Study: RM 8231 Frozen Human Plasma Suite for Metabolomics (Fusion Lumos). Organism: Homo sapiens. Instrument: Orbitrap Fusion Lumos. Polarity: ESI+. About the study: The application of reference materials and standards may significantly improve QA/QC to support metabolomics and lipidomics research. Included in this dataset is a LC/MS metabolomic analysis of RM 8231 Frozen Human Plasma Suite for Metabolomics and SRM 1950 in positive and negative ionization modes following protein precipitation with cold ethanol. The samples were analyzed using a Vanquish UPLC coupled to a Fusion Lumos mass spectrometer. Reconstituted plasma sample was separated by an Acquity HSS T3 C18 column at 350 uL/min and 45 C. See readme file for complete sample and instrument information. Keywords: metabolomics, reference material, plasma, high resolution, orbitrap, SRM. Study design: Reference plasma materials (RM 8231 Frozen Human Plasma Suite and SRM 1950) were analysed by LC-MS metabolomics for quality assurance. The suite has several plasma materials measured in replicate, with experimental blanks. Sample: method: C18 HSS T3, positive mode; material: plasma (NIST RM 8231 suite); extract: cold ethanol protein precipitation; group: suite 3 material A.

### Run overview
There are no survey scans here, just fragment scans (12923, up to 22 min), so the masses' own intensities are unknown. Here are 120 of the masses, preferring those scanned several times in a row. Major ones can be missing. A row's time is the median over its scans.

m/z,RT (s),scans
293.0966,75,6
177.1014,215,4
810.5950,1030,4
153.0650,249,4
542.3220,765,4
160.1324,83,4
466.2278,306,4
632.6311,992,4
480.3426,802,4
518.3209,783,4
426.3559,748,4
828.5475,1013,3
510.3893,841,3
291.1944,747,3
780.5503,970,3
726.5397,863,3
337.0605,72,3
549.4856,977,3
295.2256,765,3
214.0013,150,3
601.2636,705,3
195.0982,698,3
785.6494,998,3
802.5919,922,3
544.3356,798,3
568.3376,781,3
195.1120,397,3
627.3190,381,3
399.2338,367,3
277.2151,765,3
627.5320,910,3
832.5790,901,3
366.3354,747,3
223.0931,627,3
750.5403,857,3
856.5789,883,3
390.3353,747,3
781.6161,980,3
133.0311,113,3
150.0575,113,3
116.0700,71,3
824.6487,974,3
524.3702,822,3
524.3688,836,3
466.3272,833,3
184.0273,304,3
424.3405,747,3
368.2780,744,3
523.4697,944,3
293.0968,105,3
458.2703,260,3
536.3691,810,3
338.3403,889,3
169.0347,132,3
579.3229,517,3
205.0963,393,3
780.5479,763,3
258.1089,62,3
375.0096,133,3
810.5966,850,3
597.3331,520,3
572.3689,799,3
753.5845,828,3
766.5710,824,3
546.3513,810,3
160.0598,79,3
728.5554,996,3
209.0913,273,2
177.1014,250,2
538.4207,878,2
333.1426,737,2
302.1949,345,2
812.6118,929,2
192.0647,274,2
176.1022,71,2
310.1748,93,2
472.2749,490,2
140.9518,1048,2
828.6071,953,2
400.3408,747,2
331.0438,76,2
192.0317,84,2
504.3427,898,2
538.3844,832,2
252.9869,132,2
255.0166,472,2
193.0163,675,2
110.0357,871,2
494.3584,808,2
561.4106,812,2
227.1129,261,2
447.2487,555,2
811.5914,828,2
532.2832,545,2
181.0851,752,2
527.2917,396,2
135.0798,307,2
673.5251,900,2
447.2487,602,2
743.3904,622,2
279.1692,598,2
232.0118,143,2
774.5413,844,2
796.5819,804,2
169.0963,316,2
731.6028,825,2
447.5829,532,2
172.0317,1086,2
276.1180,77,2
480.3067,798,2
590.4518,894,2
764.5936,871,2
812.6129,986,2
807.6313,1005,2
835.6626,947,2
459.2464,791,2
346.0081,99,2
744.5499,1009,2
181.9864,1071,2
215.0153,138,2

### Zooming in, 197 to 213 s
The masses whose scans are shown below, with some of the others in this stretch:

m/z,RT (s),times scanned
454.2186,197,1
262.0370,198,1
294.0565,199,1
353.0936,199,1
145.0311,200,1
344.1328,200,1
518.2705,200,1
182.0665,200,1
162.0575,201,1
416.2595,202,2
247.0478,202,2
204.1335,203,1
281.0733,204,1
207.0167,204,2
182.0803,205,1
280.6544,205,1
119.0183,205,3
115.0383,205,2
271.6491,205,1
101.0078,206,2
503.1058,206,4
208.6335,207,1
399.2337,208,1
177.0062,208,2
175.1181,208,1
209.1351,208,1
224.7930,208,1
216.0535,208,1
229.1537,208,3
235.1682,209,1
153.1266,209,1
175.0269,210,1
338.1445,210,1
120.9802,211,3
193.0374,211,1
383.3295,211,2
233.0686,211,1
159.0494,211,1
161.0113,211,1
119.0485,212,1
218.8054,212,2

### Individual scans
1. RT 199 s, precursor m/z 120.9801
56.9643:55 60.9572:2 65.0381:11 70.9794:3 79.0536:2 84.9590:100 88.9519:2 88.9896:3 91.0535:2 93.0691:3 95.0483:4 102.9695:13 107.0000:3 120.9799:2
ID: Likely calcium adduct ion: CaCH5O4+. (p = 0.56)

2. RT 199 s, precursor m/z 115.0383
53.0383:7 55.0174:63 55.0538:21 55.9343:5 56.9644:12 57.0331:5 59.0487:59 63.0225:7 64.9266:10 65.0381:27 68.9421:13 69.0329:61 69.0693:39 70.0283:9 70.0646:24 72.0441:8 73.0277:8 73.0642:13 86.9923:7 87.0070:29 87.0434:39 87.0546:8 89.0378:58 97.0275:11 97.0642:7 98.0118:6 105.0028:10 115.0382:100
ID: Precursor loses CO to 87.0434, C2H4 to 87.0070, CH2O2 to 69.0329, C2H4O2 to 55.0174. Small ions: 97.0275 C5H5O2+, 87.0434 C4H7O2+, 87.0070 C3H3O3+, 73.0277 C3H5O2+, 70.0283 C3H4NO+, 69.0329 C4H5O+, 65.0381 C5H5+, 63.0225 C5H3+, 59.0487 C3H7O+, 57.0331 C3H5O+, 55.0538 C4H7+, 55.0174 C3H3O+, 53.0383 C4H5+.

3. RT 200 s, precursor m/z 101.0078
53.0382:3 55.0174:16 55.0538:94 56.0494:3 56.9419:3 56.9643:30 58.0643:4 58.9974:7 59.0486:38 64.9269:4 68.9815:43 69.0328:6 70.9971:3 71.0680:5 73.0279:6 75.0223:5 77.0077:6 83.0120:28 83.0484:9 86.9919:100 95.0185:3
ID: Precursor loses CH4O to 68.9815.

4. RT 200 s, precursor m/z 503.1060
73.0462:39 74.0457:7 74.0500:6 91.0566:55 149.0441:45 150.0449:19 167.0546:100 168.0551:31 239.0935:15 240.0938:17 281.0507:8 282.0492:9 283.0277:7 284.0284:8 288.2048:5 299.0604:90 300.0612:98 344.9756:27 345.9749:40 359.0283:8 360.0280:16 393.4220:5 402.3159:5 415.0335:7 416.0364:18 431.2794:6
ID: Reads as siloxane background ion. (p = 0.95)

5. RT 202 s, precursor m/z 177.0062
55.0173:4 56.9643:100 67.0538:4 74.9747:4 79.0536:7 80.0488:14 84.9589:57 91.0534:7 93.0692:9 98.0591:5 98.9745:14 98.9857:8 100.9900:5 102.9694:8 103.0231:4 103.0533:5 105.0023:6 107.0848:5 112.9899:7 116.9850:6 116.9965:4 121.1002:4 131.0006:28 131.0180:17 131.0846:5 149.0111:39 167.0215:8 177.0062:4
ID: Likely calcium adduct ion: CaC4H9O5+. (p = 0.90)

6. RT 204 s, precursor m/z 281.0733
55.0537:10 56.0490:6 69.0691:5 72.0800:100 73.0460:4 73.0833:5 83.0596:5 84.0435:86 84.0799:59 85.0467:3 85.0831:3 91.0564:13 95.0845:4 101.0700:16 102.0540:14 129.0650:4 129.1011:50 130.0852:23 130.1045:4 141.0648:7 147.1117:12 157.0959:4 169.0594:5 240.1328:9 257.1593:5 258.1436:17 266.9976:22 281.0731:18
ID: Reads as siloxane background ion. This scan alone may not settle the call. (p = 0.93)

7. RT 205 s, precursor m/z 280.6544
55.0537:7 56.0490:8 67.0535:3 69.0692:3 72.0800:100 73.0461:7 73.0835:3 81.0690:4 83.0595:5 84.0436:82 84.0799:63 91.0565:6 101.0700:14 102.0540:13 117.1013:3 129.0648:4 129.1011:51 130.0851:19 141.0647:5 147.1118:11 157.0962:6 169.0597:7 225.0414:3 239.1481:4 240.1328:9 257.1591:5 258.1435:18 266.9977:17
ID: Small ions: 72.0800 C4H10N+, 56.0490 C3H6N+, 55.0537 C4H7+.

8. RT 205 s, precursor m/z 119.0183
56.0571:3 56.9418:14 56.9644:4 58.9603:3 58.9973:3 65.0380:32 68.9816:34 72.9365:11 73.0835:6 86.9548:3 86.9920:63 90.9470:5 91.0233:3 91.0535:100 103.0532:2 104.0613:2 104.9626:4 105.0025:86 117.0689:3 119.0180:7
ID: Likely magnesium adduct ion: MgC2H7O4+. (p = 0.87)

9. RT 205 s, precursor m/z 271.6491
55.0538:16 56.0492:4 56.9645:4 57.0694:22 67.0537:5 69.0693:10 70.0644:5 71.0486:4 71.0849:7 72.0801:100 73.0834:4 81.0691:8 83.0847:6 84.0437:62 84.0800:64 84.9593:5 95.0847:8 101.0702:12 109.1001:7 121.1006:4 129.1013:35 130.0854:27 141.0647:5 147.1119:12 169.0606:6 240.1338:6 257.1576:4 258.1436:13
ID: Small ions: 71.0849 C5H11+, 70.0644 C4H8N+, 69.0693 C5H9+, 67.0537 C5H7+, 57.0694 C4H9+, 55.0538 C4H7+.

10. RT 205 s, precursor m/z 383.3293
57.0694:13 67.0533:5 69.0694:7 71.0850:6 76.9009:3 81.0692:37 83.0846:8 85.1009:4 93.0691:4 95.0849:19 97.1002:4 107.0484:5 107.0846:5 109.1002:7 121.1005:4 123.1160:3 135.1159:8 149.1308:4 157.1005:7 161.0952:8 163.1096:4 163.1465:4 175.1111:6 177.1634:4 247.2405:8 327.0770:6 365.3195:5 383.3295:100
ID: Tentatively 3,5-cholestadien-7-one, CC(C)CCCC(C)C1CCC2C3C(=O)C=C4C=CCCC4(C)C3CCC12C or a related isomer (C27H42O, [M+H]+). (p = 0.51). Class: Steroids and steroid derivatives.
Structure candidates for C27H42O [M+H]+, most likely first: 0.41 3,5-cholestadien-7-one, CC(C)CCCC(C)C1CCC2C3C(=O)C=C4C=CCCC4(C)C3CCC12C | 0.20 CC(C)CCCC(C)C1CCC2C3=CC=C4CC(=O)CCC4(C)C3CCC21C | 0.06 CC(C)CCCC(C)C1CCC2C3=CC(=O)C4CC=CCC4(C)C3CCC21C | 0.33 not listed
Peak formulas, by exact mass: 383.3295 = precursor | 247.2405 = C18H31+ (C9H12O lost) | 177.1634 = C13H21+ | 175.1111 = C12H15O+ | 163.1465 = C12H19+ | 163.1096 = C11H15O+ | 161.0952 = C11H13O+ | 157.1005 = C12H13+ | 149.1308 = C11H17+ | 135.1159 = C10H15+ | 123.1160 = C9H15+ | 121.1005 = C9H13+ | 109.1002 = C8H13+ | 107.0846 = C8H11+ | 107.0484 = C7H7O+ | 97.1002 = C7H13+ | 95.0849 = C7H11+ | 93.0691 = C7H9+ | 85.1009 = C6H13+ | 83.0846 = C6H11+ | 81.0692 = C6H9+ | 71.0850 = C5H11+ | 69.0694 = C5H9+ | 67.0533 = C5H7+ | 57.0694 = C4H9+

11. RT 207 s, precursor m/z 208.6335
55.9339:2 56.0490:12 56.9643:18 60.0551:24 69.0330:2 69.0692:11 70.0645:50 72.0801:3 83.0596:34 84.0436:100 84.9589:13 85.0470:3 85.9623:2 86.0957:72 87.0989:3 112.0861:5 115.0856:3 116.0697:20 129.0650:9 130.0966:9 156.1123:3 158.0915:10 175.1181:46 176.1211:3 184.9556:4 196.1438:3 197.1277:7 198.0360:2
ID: Unassigned.

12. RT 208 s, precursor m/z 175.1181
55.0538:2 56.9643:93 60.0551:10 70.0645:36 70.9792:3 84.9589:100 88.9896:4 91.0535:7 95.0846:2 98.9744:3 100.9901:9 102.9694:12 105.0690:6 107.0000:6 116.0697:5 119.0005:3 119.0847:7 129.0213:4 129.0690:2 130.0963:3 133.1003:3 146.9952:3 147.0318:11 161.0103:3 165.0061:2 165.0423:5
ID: Ion formula probably C6H15N4O2+. The call may need more than this one scan. Some main peaks are unassigned, so the spectrum may be mixed.

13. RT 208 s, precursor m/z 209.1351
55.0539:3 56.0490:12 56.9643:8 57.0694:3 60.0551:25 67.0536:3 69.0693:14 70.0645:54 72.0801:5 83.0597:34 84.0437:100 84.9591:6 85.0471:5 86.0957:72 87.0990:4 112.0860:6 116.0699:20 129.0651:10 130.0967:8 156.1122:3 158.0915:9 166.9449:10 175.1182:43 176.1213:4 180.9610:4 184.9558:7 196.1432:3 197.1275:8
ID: Small ions: 130.0967 C5H12N3O+, 112.0860 C5H10N3+, 86.0957 C5H12N+, 84.0437 C4H6NO+, 83.0597 C4H7N2+, 70.0645 C4H8N+, 69.0693 C5H9+, 56.0490 C3H6N+.

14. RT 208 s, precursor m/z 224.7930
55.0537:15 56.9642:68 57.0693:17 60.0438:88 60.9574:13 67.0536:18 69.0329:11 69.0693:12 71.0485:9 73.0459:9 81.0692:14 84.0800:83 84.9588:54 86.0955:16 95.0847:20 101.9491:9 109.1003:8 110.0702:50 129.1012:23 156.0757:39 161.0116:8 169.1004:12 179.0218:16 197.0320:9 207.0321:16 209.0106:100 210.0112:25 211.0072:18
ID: No annotation.

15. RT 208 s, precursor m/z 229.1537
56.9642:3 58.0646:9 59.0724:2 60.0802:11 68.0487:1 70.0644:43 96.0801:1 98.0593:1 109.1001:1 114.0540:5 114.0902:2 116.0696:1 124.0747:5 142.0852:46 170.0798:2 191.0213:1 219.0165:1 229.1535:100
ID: [M]+ of C11H21N2O3; best candidate, uncertain: Tmap, CC(C(=O)N1CCCC1C(=O)[O-])[N+](C)(C)C. (p = 0.69).
Structure candidates for C11H20N2O3 [M]+, most likely first: 0.69 Tmap, CC(C(=O)N1CCCC1C(=O)[O-])[N+](C)(C)C | 0.31 not listed
Peak formulas, by exact mass: 229.1535 = precursor | 170.0798 = C8H12NO3+ (C3H9N lost) | 142.0852 = C7H12NO2+ (C4H9NO lost) | 124.0747 = C7H10NO+ (C4H11NO2 lost) | 114.0540 = C5H8NO2+ (C6H13NO lost) | 70.0644 = C4H8N+ (C7H13NO3 lost) | 60.0802 = C3H10N+ (C8H11NO3 lost) | 58.0646 = C3H8N+ (C8H13NO3 lost)

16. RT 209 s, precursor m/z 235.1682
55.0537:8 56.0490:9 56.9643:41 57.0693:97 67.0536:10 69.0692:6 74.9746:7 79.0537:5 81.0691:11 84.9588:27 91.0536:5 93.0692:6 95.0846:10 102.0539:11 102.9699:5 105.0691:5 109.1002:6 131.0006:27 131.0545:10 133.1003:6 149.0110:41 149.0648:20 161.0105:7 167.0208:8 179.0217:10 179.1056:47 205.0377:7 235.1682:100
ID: Ion C15H23O2+, likely [M+H]+ of C15H22O2; structure open.

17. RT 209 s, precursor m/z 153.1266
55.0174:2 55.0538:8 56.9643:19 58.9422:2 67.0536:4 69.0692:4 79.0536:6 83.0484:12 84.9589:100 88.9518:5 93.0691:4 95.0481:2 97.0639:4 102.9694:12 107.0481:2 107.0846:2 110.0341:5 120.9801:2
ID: Ion C10H17O+, likely [M+H]+ of C10H16O; structure open. Some main peaks are unassigned, so the spectrum may be mixed.

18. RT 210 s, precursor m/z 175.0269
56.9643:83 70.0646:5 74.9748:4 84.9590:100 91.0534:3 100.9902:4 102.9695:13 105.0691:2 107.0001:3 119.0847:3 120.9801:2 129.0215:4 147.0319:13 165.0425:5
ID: Likely calcium adduct ion: CaC5H11O4+. (p = 0.71)

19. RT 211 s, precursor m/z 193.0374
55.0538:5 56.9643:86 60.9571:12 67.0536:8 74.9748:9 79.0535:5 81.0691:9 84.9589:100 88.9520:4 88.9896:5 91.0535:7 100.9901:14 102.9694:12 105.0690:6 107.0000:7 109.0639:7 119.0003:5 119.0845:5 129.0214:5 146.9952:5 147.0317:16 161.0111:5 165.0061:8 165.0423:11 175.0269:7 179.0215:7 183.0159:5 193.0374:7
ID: Likely calcium adduct ion: CaC5H13O5+. (p = 0.75)

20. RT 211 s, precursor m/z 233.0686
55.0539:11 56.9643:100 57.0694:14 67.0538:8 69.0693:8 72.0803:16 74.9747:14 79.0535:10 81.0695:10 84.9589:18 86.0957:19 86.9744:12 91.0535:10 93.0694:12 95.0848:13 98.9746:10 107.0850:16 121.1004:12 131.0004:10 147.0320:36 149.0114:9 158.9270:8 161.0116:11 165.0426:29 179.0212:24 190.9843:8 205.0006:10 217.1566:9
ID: Likely calcium adduct ion: CaC8H17O5+. (p = 0.60)

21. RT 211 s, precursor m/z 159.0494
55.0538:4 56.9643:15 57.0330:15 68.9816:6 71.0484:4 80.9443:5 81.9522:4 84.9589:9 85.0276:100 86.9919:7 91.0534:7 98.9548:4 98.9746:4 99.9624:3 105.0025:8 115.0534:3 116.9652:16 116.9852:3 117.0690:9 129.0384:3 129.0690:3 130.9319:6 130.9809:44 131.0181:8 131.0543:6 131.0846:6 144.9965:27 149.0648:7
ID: No confident match or formula.

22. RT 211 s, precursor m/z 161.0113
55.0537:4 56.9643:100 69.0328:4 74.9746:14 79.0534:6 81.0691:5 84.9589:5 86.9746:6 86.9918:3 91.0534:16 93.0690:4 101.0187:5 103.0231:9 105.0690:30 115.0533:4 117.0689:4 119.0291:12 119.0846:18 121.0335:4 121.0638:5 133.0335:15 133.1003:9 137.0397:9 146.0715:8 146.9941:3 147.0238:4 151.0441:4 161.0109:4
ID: Unknown.

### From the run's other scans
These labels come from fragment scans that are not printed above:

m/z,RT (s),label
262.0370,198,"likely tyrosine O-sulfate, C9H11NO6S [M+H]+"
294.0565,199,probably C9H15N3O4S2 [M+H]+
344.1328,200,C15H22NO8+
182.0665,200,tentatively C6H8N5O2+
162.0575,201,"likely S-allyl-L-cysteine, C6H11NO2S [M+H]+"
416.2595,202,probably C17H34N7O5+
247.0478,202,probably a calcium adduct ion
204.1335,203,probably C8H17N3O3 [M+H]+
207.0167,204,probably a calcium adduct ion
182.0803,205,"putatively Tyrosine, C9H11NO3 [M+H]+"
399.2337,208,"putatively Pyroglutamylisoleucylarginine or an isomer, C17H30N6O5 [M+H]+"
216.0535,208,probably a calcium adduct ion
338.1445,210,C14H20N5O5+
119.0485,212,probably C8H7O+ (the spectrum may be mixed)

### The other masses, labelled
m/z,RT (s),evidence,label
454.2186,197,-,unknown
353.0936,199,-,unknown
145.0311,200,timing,probably [M+H-NH3]+ of the molecule that gives 162.0575 (likely S-allyl-L-cysteine)
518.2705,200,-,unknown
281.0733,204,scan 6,probably a siloxane background ion
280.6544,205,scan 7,unknown
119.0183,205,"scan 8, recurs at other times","probably a magnesium adduct ion (perhaps background, or a peak's tail)"
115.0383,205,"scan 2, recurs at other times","unknown (perhaps background, or a peak's tail)"
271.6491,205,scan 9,unknown
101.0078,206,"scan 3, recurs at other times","unknown (perhaps background, or a peak's tail)"
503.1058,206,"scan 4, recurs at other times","probably a siloxane background ion (perhaps background, or a peak's tail)"
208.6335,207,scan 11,unknown
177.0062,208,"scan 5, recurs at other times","probably a calcium adduct ion (perhaps background, or a peak's tail)"
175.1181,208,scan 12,tentatively C6H15N4O2+ (the spectrum may be mixed)
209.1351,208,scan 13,unknown
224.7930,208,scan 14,unknown
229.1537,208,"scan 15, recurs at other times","tentatively Tmap, C11H21N2O3 [M]+ (perhaps background, or a peak's tail)"
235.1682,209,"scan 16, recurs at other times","probably C15H22O2 [M+H]+ (perhaps background, or a peak's tail)"
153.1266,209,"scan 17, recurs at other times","probably C10H16O [M+H]+ (the spectrum may be mixed) (perhaps background, or a peak's tail)"
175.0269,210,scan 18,probably a calcium adduct ion
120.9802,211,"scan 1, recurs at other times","probably a calcium adduct ion (perhaps background, or a peak's tail)"
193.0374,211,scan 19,probably a calcium adduct ion
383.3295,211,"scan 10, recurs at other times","tentatively 3,5-cholestadien-7-one or an isomer, C27H42O [M+H]+ (perhaps background, or a peak's tail)"
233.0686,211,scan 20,probably a calcium adduct ion
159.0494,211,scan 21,unknown
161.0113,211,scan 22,unknown
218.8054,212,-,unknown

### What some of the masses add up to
- At 201 s, 2 masses probably come from one molecule, likely S-allyl-L-cysteine (C6H11NO2S): 162.0575 [M+H]+ and 145.0311 [M+H-NH3]+.